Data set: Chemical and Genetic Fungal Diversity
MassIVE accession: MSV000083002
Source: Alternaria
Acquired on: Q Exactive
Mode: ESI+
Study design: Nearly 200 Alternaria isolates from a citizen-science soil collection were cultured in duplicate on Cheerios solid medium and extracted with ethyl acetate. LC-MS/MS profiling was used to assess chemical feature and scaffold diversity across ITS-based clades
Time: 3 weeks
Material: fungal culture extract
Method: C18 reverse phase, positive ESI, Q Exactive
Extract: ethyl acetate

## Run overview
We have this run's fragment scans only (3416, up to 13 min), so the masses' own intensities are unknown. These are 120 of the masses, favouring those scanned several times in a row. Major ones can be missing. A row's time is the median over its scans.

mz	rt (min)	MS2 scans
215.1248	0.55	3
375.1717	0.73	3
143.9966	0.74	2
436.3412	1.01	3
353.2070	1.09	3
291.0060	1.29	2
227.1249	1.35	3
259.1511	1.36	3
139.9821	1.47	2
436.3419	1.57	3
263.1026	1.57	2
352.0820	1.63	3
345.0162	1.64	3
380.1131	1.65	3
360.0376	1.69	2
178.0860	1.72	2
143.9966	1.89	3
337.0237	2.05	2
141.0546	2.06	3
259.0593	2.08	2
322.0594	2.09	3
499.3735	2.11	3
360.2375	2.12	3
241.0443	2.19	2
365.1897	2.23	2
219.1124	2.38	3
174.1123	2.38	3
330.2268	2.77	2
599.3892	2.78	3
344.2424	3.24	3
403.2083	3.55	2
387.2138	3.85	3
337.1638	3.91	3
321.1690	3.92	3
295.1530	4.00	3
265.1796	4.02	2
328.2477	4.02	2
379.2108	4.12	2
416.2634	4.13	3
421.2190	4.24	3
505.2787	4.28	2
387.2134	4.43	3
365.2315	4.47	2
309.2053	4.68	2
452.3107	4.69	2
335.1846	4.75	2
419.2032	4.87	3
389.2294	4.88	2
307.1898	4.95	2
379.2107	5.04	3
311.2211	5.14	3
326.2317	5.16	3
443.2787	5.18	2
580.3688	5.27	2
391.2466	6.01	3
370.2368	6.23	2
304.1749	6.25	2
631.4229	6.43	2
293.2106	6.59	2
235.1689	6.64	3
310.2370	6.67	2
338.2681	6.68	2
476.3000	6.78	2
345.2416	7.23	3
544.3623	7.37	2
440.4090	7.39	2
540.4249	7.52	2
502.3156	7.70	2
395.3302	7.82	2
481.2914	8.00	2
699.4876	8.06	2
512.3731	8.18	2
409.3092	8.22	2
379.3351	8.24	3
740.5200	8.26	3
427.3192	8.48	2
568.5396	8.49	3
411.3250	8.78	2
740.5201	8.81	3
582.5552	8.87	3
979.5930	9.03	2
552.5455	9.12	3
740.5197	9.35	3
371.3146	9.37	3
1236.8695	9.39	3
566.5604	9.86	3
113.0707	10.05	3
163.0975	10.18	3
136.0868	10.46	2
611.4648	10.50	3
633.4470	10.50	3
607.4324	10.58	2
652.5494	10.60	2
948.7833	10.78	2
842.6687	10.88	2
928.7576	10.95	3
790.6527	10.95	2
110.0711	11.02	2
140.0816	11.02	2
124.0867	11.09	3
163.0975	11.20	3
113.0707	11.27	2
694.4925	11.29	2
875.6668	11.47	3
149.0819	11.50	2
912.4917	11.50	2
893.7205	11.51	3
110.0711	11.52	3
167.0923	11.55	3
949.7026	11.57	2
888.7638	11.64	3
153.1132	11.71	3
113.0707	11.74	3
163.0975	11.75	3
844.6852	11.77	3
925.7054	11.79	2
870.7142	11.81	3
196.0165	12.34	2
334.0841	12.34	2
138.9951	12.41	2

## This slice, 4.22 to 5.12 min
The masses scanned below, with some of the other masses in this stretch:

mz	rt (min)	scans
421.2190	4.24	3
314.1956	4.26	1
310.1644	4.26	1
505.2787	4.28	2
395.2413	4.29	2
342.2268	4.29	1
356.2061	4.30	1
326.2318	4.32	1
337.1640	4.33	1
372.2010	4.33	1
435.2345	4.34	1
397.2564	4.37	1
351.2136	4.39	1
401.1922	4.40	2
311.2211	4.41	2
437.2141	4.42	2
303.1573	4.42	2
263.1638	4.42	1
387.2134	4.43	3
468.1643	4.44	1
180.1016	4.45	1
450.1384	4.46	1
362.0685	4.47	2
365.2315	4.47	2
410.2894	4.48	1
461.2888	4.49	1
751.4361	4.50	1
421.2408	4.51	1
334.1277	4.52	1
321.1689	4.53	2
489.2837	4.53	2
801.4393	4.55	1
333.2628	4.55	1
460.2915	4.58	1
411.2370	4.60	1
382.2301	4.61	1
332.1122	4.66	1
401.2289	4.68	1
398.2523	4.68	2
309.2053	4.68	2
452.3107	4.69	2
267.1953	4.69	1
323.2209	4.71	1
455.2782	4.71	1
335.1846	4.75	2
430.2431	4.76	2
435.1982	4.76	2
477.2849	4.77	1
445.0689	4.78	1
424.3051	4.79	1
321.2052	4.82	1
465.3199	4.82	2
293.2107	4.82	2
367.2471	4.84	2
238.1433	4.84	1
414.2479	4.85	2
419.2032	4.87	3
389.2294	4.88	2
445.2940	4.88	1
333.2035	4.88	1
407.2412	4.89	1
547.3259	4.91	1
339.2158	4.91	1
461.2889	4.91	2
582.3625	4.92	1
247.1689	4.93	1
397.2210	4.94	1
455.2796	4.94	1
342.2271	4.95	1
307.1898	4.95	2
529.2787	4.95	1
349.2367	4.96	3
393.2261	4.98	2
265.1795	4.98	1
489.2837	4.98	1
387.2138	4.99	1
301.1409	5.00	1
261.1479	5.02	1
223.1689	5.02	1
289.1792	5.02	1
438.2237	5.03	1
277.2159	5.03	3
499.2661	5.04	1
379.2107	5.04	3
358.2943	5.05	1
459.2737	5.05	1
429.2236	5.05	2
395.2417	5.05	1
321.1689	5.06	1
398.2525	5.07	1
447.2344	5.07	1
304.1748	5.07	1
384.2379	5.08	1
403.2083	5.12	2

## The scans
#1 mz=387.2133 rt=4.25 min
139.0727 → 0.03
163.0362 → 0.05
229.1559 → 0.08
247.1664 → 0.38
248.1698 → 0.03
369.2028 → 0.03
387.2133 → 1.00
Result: Ion C21H32NaO5+, likely [M+Na]+ of C21H32O5; structure open.
Peak assignments:
139.0727: C6H12NaO2+
163.0362: C7H8NaO3+
229.1559: C14H22NaO+
247.1664: C14H24NaO2+
369.2028: C21H30NaO4+
387.2133: precursor
Chance of each structure for C21H32O5 [M+Na]+:
Talarolutin B, CC1CC(=O)C2=C(O1)OC1(C)CCC3C(C)(C)C(O)CC(O)C3(C)C1C2: 0.21
Tricycloalternarene 6a, CC(CCC(O)C(C)(C)O)C1=CCC2(C)OC3=C(CC12)C(=O)CCC3O: 0.11
Tricycloalternarene E, CC(CO)CCCC(C)C1=CCC2(C)OC3=C(CC12O)C(=O)C(O)CC3: 0.11
Tricycloalternarene 6b, CC(CCC(O)C(C)(C)O)C1=CCC2(C)OC3=C(CC12)C(=O)C(O)CC3: 0.08
not listed: 0.49

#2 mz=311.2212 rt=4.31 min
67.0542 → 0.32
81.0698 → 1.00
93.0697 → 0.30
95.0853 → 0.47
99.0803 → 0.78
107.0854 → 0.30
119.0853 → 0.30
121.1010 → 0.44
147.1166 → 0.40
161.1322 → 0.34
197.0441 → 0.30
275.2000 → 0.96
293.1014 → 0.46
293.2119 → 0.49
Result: The ion is C18H31O4+.
Peak assignments:
67.0542: C5H7+
81.0698: C6H9+
93.0697: C7H9+
95.0853: C7H11+
99.0803: C6H11O+
107.0854: C8H11+
119.0853: C9H11+
147.1166: C11H15+
161.1322: C12H17+
275.2000: C18H27O2+

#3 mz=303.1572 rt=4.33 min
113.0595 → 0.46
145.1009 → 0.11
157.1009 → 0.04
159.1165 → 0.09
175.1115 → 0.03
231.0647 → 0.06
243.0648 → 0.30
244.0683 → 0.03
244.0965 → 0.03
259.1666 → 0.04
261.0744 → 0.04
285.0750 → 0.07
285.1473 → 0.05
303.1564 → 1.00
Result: Ion C16H24NaO4+, likely [M+Na]+ of C16H24O4; structure open. This scan alone may not settle the call.
Peak assignments:
113.0595: C6H9O2+
145.1009: C11H13+
157.1009: C12H13+
159.1165: C12H15+
175.1115: C12H15O+
259.1666: C15H24NaO2+
303.1564: precursor

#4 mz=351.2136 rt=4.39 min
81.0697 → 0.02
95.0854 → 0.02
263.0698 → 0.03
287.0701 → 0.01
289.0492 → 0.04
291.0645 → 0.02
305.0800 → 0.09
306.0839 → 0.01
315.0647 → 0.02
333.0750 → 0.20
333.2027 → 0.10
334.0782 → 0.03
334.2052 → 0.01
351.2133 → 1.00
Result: Ion C18H32NaO5+, likely [M+Na]+ of C18H32O5; structure open.

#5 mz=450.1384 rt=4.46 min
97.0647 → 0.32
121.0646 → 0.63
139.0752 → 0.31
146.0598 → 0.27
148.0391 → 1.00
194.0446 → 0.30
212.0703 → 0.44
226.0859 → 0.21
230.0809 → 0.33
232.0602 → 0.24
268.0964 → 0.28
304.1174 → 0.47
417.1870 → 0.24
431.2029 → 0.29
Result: Ion formula probably C21H24NO10+.
Peak assignments:
97.0647: C6H9O+
121.0646: C8H9O+
139.0752: C8H11O2+
146.0598: C9H8NO+
148.0391: C8H6NO2+
194.0446: C9H8NO4+
212.0703: C13H10NO2+
226.0859: C14H12NO2+
230.0809: C13H12NO3+
232.0602: C12H10NO4+
268.0964: C16H14NO3+
304.1174: C16H18NO5+

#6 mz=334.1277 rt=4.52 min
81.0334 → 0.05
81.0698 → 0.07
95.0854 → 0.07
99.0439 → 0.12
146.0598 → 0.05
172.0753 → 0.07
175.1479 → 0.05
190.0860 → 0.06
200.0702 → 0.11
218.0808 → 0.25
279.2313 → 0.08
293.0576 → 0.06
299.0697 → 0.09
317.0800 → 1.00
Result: The ion is C17H20NO6+. This scan alone may not settle the call.

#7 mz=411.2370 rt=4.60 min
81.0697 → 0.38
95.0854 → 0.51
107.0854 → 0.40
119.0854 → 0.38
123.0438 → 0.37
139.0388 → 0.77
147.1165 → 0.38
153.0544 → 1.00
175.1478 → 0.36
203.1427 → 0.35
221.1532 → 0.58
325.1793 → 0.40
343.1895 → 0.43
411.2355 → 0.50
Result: Ion C22H35O7+, likely [M+H]+ of C22H34O7; structure open.
Peak assignments:
81.0697: C6H9+
95.0854: C7H11+
107.0854: C8H11+
119.0854: C9H11+
123.0438: C7H7O2+
139.0388: C7H7O3+
147.1165: C11H15+
153.0544: C8H9O3+
175.1478: C13H19+
203.1427: C14H19O+
221.1532: C14H21O2+
325.1793: C21H25O3+
343.1895: C21H27O4+
411.2355: precursor

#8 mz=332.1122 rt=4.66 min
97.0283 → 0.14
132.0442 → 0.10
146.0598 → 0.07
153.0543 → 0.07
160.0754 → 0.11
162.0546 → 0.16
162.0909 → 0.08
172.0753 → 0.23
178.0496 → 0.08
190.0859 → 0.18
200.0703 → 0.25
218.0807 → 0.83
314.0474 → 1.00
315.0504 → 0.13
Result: Ion C17H18NO6+, likely [M+H]+ of C17H17NO6; structure open.
Peak assignments:
97.0283: C5H5O2+
132.0442: C8H6NO+
146.0598: C9H8NO+
153.0543: C8H9O3+
160.0754: C10H10NO+
162.0546: C9H8NO2+
162.0909: C10H12NO+
172.0753: C11H10NO+
178.0496: C9H8NO3+
190.0859: C11H12NO2+
200.0703: C12H10NO2+
218.0807: C12H12NO3+

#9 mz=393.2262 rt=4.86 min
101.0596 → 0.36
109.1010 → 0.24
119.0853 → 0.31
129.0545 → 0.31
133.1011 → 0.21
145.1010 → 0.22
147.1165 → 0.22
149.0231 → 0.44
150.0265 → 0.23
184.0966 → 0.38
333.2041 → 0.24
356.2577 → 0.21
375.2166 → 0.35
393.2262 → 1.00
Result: Ion C22H33O6+, likely [M+H]+ of C22H32O6; structure open.
Peak assignments:
101.0596: C5H9O2+
109.1010: C8H13+
119.0853: C9H11+
129.0545: C6H9O3+
133.1011: C10H13+
145.1010: C11H13+
147.1165: C11H15+
149.0231: C8H5O3+
375.2166: C22H31O5+
393.2262: precursor

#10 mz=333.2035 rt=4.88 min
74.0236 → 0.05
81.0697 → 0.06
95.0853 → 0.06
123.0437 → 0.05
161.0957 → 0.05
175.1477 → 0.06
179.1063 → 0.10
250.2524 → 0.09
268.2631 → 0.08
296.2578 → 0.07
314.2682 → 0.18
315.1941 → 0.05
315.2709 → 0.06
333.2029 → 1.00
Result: Ion C18H30NaO4+, likely [M+Na]+ of C18H30O4; structure open.
Peak assignments:
81.0697: C6H9+
95.0853: C7H11+
123.0437: C7H7O2+
161.0957: C11H13O+
175.1477: C13H19+
179.1063: C11H15O2+
333.2029: precursor

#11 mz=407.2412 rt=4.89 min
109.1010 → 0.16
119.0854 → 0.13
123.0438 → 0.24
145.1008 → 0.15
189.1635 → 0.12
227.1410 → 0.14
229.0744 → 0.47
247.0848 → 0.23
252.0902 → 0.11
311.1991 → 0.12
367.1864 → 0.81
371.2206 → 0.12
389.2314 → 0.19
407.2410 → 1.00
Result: Ion C23H35O6+, likely [M+H]+ of C23H34O6; structure open.
Peak assignments:
109.1010: C8H13+
119.0854: C9H11+
123.0438: C7H7O2+
145.1008: C11H13+
189.1635: C14H21+
311.1991: C21H27O2+
371.2206: C23H31O4+
389.2314: C23H33O5+
407.2410: precursor

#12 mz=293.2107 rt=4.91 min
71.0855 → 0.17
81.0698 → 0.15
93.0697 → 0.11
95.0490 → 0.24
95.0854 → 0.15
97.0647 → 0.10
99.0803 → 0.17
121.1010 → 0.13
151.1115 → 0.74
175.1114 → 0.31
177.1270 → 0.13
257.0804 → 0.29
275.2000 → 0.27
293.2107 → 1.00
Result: The ion is C18H29O3+.
Peak assignments:
71.0855: C5H11+
81.0698: C6H9+
93.0697: C7H9+
95.0490: C6H7O+
95.0854: C7H11+
97.0647: C6H9O+
99.0803: C6H11O+
151.1115: C10H15O+
175.1114: C12H15O+
177.1270: C12H17O+
275.2000: C18H27O2+
293.2107: precursor

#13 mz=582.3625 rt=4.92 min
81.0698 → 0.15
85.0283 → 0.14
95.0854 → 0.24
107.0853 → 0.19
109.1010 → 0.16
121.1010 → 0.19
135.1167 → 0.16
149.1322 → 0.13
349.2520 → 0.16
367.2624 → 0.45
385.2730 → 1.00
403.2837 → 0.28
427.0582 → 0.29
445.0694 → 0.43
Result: Ion C31H52NO9+, likely [M+NH4]+ of C31H48O9; structure open.
Peak assignments:
81.0698: C6H9+
85.0283: C4H5O2+
95.0854: C7H11+
107.0853: C8H11+
109.1010: C8H13+
135.1167: C10H15+
149.1322: C11H17+
385.2730: C25H37O3+
403.2837: C25H39O4+

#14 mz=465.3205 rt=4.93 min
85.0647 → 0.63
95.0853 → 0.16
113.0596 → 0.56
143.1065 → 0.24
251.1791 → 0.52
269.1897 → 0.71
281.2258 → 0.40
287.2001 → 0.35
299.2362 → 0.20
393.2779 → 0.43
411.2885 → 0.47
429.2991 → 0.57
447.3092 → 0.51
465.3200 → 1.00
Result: Ion C27H45O6+, likely [M+H]+ of C27H44O6; structure open.
Peak assignments:
85.0647: C5H9O+
95.0853: C7H11+
113.0596: C6H9O2+
143.1065: C8H15O2+
251.1791: C19H23+
287.2001: C19H27O2+
299.2362: C21H31O+
393.2779: C27H37O2+
411.2885: C27H39O3+
429.2991: C27H41O4+
447.3092: C27H43O5+
465.3200: precursor

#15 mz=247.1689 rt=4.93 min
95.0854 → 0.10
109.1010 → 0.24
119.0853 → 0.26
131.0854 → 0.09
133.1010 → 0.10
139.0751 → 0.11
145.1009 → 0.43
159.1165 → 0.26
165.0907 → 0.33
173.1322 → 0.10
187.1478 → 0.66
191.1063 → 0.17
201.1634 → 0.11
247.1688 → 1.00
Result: The ion is C16H23O2+.
Peak assignments:
95.0854: C7H11+
109.1010: C8H13+
119.0853: C9H11+
131.0854: C10H11+
133.1010: C10H13+
139.0751: C8H11O2+
145.1009: C11H13+
159.1165: C12H15+
165.0907: C10H13O2+
173.1322: C13H17+
187.1478: C14H19+
191.1063: C12H15O2+
201.1634: C15H21+
247.1688: precursor

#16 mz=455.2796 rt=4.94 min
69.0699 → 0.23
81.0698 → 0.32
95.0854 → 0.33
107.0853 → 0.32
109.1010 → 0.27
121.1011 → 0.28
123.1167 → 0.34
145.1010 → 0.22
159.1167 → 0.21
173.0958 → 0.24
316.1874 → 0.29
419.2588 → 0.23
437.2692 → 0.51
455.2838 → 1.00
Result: Mass differences fit H2O to 437.2692, 2 H2O to 419.2588. Candidate ion formulas, none certain: C28H39O5+, score 0.83. If C28H39O5+: assigned ions: 437.2692 C28H37O4+, 419.2588 C28H35O3+, 173.0958 C12H13O+, 159.1167 C12H15+, 145.1010 C11H13+, 123.1167 C9H15+, 109.1010 C8H13+, 107.0853 C8H11+, 95.0854 C7H11+, 81.0698 C6H9+, 69.0699 C5H9+. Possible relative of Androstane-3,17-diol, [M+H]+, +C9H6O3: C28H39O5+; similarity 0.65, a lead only.

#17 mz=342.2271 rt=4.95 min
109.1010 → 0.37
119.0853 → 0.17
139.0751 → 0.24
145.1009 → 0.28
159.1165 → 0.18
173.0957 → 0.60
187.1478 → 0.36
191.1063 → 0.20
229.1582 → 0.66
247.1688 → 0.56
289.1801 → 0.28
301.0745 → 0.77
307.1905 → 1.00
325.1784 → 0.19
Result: Ion C18H32NO5+, likely [M+NH4]+ of C18H28O5; structure open.
Peak assignments:
109.1010: C8H13+
119.0853: C9H11+
139.0751: C8H11O2+
145.1009: C11H13+
159.1165: C12H15+
173.0957: C12H13O+
187.1478: C14H19+
229.1582: C16H21O+
247.1688: C16H23O2+
289.1801: C18H25O3+
307.1905: C18H27O4+

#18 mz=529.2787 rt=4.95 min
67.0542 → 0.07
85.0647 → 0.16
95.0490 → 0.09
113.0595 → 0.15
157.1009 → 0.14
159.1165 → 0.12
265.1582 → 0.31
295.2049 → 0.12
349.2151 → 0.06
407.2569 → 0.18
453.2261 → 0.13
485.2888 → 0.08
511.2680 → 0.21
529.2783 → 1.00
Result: The ion is C30H41O8+.
Peak assignments:
67.0542: C5H7+
85.0647: C5H9O+
95.0490: C6H7O+
113.0595: C6H9O2+
157.1009: C12H13+
159.1165: C12H15+
265.1582: C19H21O+
295.2049: C21H27O+
349.2151: C24H29O2+
407.2569: C27H35O3+
453.2261: C27H33O6+
485.2888: C29H41O6+
511.2680: C30H39O7+
529.2783: precursor

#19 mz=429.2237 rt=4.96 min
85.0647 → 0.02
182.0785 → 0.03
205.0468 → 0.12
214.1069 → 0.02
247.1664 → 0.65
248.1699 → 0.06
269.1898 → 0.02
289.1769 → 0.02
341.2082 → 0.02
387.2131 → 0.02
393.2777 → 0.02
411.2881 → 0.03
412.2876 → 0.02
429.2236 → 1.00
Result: Ion formula probably C23H34NaO6+.
Peak assignments:
205.0468: C9H10NaO4+
247.1664: C14H24NaO2+
429.2236: precursor

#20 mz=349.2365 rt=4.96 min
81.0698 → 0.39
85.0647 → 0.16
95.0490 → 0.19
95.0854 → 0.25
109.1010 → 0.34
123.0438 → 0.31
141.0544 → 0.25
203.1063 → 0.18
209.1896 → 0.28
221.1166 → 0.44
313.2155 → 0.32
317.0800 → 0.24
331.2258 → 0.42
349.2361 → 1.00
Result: The ion is C21H33O4+. Likely class: Prenol lipids.
Peak assignments:
81.0698: C6H9+
85.0647: C5H9O+
95.0490: C6H7O+
95.0854: C7H11+
109.1010: C8H13+
123.0438: C7H7O2+
141.0544: C7H9O3+
203.1063: C13H15O2+
209.1896: C14H25O+
221.1166: C13H17O3+
313.2155: C21H29O2+
331.2258: C21H31O3+
349.2361: precursor

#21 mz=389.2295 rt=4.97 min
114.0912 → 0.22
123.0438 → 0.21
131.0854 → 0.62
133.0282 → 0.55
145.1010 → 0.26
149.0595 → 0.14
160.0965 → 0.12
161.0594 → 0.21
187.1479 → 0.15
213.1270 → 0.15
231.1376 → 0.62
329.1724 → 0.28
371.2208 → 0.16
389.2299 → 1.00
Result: Elutes with scan 11, and the two masses fit one molecule, C23H34O6, as [M+H]+ there and [M+H-H2O]+ here. Going by this scan only: Ion C21H34NaO5+, likely [M+Na]+ of C21H34O5; structure open. This ion alone may not settle the call.
Peak assignments:
123.0438: C7H7O2+
131.0854: C10H11+
133.0282: C8H5O2+
145.1010: C11H13+
149.0595: C9H9O2+
161.0594: C10H9O2+
187.1479: C14H19+
213.1270: C15H17O+
231.1376: C15H19O2+
329.1724: C18H26NaO4+
389.2299: precursor

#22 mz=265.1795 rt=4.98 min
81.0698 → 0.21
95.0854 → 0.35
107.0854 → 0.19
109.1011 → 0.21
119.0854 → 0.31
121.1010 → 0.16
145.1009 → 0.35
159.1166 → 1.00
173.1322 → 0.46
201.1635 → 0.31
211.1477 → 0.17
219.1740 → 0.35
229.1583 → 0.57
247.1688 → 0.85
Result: The ion is C16H25O3+.
Peak assignments:
81.0698: C6H9+
95.0854: C7H11+
107.0854: C8H11+
109.1011: C8H13+
119.0854: C9H11+
145.1009: C11H13+
159.1166: C12H15+
173.1322: C13H17+
201.1635: C15H21+
211.1477: C16H19+
219.1740: C15H23O+
229.1583: C16H21O+
247.1688: C16H23O2+

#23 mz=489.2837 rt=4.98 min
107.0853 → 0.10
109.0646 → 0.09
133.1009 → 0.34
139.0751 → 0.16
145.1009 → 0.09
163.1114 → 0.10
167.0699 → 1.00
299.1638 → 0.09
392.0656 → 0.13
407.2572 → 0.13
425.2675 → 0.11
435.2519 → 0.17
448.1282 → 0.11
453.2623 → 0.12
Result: The ion is C28H41O7+.
Peak assignments:
107.0853: C8H11+
109.0646: C7H9O+
133.1009: C10H13+
139.0751: C8H11O2+
145.1009: C11H13+
163.1114: C11H15O+
167.0699: C9H11O3+
299.1638: C19H23O3+
407.2572: C27H35O3+
425.2675: C27H37O4+
435.2519: C28H35O4+
453.2623: C28H37O5+

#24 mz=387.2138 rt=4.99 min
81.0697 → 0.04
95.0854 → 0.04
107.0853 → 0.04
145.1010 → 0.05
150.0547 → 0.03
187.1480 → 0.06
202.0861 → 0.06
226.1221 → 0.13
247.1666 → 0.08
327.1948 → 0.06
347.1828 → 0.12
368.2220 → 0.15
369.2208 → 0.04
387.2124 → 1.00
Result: Ion C21H32NaO5+, likely [M+Na]+ of C21H32O5; structure open.
Peak assignments:
81.0697: C6H9+
95.0854: C7H11+
107.0853: C8H11+
145.1010: C11H13+
187.1480: C14H19+
247.1666: C14H24NaO2+
327.1948: C21H27O3+
347.1828: C18H28NaO5+
387.2124: precursor

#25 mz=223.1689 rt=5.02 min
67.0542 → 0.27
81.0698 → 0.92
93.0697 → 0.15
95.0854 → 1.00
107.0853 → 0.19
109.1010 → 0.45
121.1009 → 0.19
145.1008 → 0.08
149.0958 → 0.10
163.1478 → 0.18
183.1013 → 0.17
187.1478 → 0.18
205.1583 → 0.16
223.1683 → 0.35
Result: The ion is C14H23O2+.
Peak assignments:
67.0542: C5H7+
81.0698: C6H9+
93.0697: C7H9+
95.0854: C7H11+
107.0853: C8H11+
109.1010: C8H13+
145.1008: C11H13+
149.0958: C10H13O+
163.1478: C12H19+
187.1478: C14H19+
205.1583: C14H21O+
223.1683: precursor

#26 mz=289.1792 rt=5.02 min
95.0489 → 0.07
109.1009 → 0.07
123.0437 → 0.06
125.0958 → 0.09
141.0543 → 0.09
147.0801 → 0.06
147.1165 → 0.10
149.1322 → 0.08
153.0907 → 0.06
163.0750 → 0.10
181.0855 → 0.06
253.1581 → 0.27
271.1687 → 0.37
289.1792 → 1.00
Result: The ion is C18H25O3+.
Peak assignments:
95.0489: C6H7O+
109.1009: C8H13+
123.0437: C7H7O2+
125.0958: C8H13O+
141.0543: C7H9O3+
147.0801: C10H11O+
147.1165: C11H15+
149.1322: C11H17+
153.0907: C9H13O2+
163.0750: C10H11O2+
181.0855: C10H13O3+
253.1581: C18H21O+
271.1687: C18H23O2+
289.1792: precursor

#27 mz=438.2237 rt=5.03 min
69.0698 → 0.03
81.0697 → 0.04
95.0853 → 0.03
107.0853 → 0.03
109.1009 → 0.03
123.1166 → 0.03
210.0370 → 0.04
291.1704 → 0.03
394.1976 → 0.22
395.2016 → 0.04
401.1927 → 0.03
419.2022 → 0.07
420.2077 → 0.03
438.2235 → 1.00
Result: Ion C24H33NNaO5+, likely [M+Na]+ of C24H33NO5; structure open.
Peak assignments:
69.0698: C5H9+
81.0697: C6H9+
95.0853: C7H11+
107.0853: C8H11+
109.1009: C8H13+
123.1166: C9H15+
210.0370: C7H9NNaO5+
291.1704: C19H24NaO+
394.1976: C22H29NNaO4+
438.2235: precursor

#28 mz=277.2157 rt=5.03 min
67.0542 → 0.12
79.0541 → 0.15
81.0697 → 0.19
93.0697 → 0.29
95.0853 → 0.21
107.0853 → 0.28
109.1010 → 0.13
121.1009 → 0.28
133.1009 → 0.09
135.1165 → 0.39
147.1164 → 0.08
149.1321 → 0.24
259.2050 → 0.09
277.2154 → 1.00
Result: The ion is C18H29O2+.
Peak assignments:
67.0542: C5H7+
79.0541: C6H7+
81.0697: C6H9+
93.0697: C7H9+
95.0853: C7H11+
107.0853: C8H11+
109.1010: C8H13+
133.1009: C10H13+
135.1165: C10H15+
147.1164: C11H15+
149.1321: C11H17+
259.2050: C18H27O+
277.2154: precursor

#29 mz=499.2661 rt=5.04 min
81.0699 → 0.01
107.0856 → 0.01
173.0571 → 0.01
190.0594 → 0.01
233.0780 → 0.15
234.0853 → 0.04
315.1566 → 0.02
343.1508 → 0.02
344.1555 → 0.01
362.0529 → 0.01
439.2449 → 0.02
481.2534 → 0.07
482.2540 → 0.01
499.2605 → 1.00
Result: Mass differences fit C2H4O2 to 439.2449. Small ions: 107.0856 C8H11+, 81.0699 C6H9+.

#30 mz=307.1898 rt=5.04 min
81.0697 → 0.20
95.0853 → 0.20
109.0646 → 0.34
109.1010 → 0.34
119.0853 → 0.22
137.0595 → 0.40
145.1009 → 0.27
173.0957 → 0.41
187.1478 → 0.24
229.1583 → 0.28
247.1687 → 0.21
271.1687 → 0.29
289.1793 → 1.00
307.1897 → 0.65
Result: Comes out with scan 17, and together they fit one molecule, C18H28O5, as [M+NH4]+ there and [M+H-H2O]+ here. The ion is then C18H27O4+.
Peak assignments:
81.0697: C6H9+
95.0853: C7H11+
109.0646: C7H9O+
109.1010: C8H13+
119.0853: C9H11+
137.0595: C8H9O2+
145.1009: C11H13+
173.0957: C12H13O+
187.1478: C14H19+
229.1583: C16H21O+
247.1687: C16H23O2+
271.1687: C18H23O2+
289.1793: C18H25O3+
307.1897: precursor

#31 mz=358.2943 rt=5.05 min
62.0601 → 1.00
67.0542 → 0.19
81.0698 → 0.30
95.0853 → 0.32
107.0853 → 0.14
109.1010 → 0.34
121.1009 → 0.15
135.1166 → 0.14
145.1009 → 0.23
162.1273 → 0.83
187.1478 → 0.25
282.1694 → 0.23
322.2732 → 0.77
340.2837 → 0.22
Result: The ion is C20H40NO4+.
Peak assignments:
62.0601: C2H8NO+
67.0542: C5H7+
81.0698: C6H9+
95.0853: C7H11+
107.0853: C8H11+
109.1010: C8H13+
135.1166: C10H15+
145.1009: C11H13+
162.1273: C11H16N+
187.1478: C14H19+
322.2732: C20H36NO2+
340.2837: C20H38NO3+

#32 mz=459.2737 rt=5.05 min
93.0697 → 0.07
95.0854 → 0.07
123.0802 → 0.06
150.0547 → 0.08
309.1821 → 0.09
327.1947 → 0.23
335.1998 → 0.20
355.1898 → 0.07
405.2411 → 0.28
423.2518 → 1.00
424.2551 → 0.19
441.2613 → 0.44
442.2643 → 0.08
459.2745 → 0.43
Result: The ion is C27H39O6+.
Peak assignments:
93.0697: C7H9+
95.0854: C7H11+
123.0802: C8H11O+
327.1947: C21H27O3+
355.1898: C22H27O4+
405.2411: C27H33O3+
423.2518: C27H35O4+
441.2613: C27H37O5+
459.2745: precursor

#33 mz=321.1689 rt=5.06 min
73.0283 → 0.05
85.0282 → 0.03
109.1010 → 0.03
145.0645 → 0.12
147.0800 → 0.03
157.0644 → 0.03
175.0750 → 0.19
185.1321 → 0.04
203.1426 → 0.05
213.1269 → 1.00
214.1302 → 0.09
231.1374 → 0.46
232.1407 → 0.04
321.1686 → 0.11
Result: Ion C18H25O5+, likely [M+H]+ of C18H24O5; structure open.
Peak assignments:
73.0283: C3H5O2+
145.0645: C10H9O+
175.0750: C11H11O2+
185.1321: C14H17+
203.1426: C14H19O+
213.1269: C15H17O+
231.1374: C15H19O2+
321.1686: precursor

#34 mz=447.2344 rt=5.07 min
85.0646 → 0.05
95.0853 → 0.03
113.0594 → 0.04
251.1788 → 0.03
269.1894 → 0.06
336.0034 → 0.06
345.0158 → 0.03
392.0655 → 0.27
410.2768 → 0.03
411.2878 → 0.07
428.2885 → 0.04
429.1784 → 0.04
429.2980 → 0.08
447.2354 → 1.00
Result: Ion formula probably C23H36NaO7+.

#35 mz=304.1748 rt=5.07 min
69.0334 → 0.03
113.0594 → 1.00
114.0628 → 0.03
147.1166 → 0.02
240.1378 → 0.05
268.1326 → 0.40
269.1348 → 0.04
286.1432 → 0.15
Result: Ion C14H26NO6+, likely [M+NH4]+ of C14H22O6; structure open.
Peak assignments:
113.0594: C6H9O2+
Chance of each structure for C14H22O6 [M+NH4]+:
C=C(C)C(=O)OCCOCCOCCOC(=O)C(=C)C: 0.59
not listed: 0.41

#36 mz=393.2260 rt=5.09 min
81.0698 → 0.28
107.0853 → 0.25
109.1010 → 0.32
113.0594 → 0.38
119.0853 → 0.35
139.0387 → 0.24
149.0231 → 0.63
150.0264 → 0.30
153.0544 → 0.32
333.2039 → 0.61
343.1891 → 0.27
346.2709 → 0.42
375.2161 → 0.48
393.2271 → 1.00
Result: Ion C22H33O6+, likely [M+H]+ of C22H32O6; structure open.
Peak assignments:
81.0698: C6H9+
107.0853: C8H11+
109.1010: C8H13+
113.0594: C6H9O2+
119.0853: C9H11+
139.0387: C7H7O3+
149.0231: C8H5O3+
153.0544: C8H9O3+
343.1891: C21H27O4+
375.2161: C22H31O5+
393.2271: precursor

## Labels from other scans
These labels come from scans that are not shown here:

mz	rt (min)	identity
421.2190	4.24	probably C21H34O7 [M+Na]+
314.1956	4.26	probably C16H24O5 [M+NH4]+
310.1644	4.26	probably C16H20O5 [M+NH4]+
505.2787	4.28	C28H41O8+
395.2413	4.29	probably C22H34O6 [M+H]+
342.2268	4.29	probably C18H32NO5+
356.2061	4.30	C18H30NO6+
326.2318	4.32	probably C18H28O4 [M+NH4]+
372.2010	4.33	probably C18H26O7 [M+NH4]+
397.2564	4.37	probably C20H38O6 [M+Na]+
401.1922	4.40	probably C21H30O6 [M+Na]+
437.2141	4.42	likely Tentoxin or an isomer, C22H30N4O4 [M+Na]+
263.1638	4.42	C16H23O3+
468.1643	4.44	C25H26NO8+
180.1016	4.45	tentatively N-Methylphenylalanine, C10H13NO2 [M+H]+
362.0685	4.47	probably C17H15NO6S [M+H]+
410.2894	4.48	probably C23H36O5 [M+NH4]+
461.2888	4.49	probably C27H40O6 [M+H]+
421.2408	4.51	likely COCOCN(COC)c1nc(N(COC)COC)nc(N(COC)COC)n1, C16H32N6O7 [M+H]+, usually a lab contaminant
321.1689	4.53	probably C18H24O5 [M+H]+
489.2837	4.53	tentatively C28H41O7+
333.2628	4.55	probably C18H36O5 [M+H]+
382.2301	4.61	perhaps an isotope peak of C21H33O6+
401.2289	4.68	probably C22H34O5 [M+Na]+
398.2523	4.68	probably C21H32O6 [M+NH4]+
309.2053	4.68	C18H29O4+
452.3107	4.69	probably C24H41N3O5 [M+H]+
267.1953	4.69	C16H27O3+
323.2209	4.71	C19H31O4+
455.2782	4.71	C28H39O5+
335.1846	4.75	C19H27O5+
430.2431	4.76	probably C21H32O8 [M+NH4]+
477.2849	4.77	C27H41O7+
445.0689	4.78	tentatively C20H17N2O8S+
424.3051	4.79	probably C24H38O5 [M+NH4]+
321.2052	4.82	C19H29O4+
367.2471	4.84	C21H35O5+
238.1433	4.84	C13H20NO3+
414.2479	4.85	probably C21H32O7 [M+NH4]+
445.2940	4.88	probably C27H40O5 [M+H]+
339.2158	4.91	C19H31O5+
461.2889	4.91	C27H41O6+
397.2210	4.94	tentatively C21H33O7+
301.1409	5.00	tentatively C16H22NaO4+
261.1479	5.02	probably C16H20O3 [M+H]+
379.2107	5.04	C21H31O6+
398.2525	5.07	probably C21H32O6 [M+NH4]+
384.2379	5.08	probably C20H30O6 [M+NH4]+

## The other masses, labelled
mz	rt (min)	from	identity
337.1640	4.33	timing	probably [M+H-H2O]+ of the molecule that gives 372.2010 (C18H26O7)
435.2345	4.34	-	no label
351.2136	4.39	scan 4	probably C18H32O5 [M+Na]+
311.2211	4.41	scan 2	C18H31O4+
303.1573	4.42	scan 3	probably C16H24O4 [M+Na]+
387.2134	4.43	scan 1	probably C21H32O5 [M+Na]+
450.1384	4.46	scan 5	tentatively C21H24NO10+
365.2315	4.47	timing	probably [M+H]+ of the molecule that gives 387.2134 (C21H32O5)
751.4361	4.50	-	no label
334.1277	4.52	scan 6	probably C17H20NO6+
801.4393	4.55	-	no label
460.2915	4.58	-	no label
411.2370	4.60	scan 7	probably C22H34O7 [M+H]+
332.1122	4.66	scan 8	probably C17H17NO6 [M+H]+
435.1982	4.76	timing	probably [M+Na]+ of the molecule that gives 430.2431 (C21H32O8)
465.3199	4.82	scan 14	probably C27H44O6 [M+H]+
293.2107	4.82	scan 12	C18H29O3+
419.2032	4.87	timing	probably [M+Na]+ of the molecule that gives 414.2479 (C21H32O7)
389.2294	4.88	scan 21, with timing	probably C21H34O5 [M+Na]+, though it may just be [M+H-H2O]+ of the molecule that gives 407.2412 (C23H34O6)
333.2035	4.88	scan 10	probably C18H30O4 [M+Na]+
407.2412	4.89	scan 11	probably C23H34O6 [M+H]+
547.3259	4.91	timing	probably [M+H-H2O]+ of the molecule that gives 582.3625 (C31H48O9)
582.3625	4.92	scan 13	probably C31H48O9 [M+NH4]+
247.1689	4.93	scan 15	C16H23O2+
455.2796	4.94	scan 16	no label
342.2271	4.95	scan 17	probably C18H28O5 [M+NH4]+
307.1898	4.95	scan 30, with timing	probably [M+H-H2O]+ of the molecule that gives 342.2271 (C18H28O5)
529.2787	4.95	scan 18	C30H41O8+
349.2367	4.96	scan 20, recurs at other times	C21H33O4+ (perhaps background, or a peak's tail)
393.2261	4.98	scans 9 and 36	probably C22H32O6 [M+H]+
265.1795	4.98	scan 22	C16H25O3+
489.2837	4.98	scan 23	C28H41O7+
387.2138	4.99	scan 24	probably C21H32O5 [M+Na]+
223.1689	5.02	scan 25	C14H23O2+
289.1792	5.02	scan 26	C18H25O3+
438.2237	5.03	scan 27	probably C24H33NO5 [M+Na]+
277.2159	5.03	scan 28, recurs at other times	C18H29O2+ (perhaps background, or a peak's tail)
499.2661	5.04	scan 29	no label
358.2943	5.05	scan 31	C20H40NO4+
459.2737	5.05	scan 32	C27H39O6+
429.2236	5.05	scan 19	tentatively C23H34NaO6+
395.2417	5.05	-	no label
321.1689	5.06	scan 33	probably C18H24O5 [M+H]+
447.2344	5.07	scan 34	tentatively C23H36NaO7+
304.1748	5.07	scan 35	probably C14H22O6 [M+NH4]+
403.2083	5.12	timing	probably [M+Na]+ of the molecule that gives 398.2525 (C21H32O6)

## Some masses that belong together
- At 4.33 min, 2 masses probably come from one molecule, C18H26O7: 372.2010 [M+NH4]+ and 337.1640 [M+H-H2O]+.
- At 4.43 min, 2 masses probably come from one molecule, C21H32O5: 387.2134 [M+Na]+ and 365.2315 [M+H]+.
- At 4.76 min, 2 masses probably come from one molecule, C21H32O8: 430.2431 [M+NH4]+ and 435.1982 [M+Na]+.
- At 4.85 min, 2 masses probably come from one molecule, C21H32O7: 414.2479 [M+NH4]+ and 419.2032 [M+Na]+.
- At 4.92 min, 2 masses probably come from one molecule, C31H48O9: 582.3625 [M+NH4]+ and 547.3259 [M+H-H2O]+.
- At 4.95 min, 2 masses probably come from one molecule, C18H28O5: 342.2271 [M+NH4]+ and 307.1898 [M+H-H2O]+.
- At 5.07 min, 2 masses probably come from one molecule, C21H32O6: 398.2525 [M+NH4]+ and 403.2083 [M+Na]+.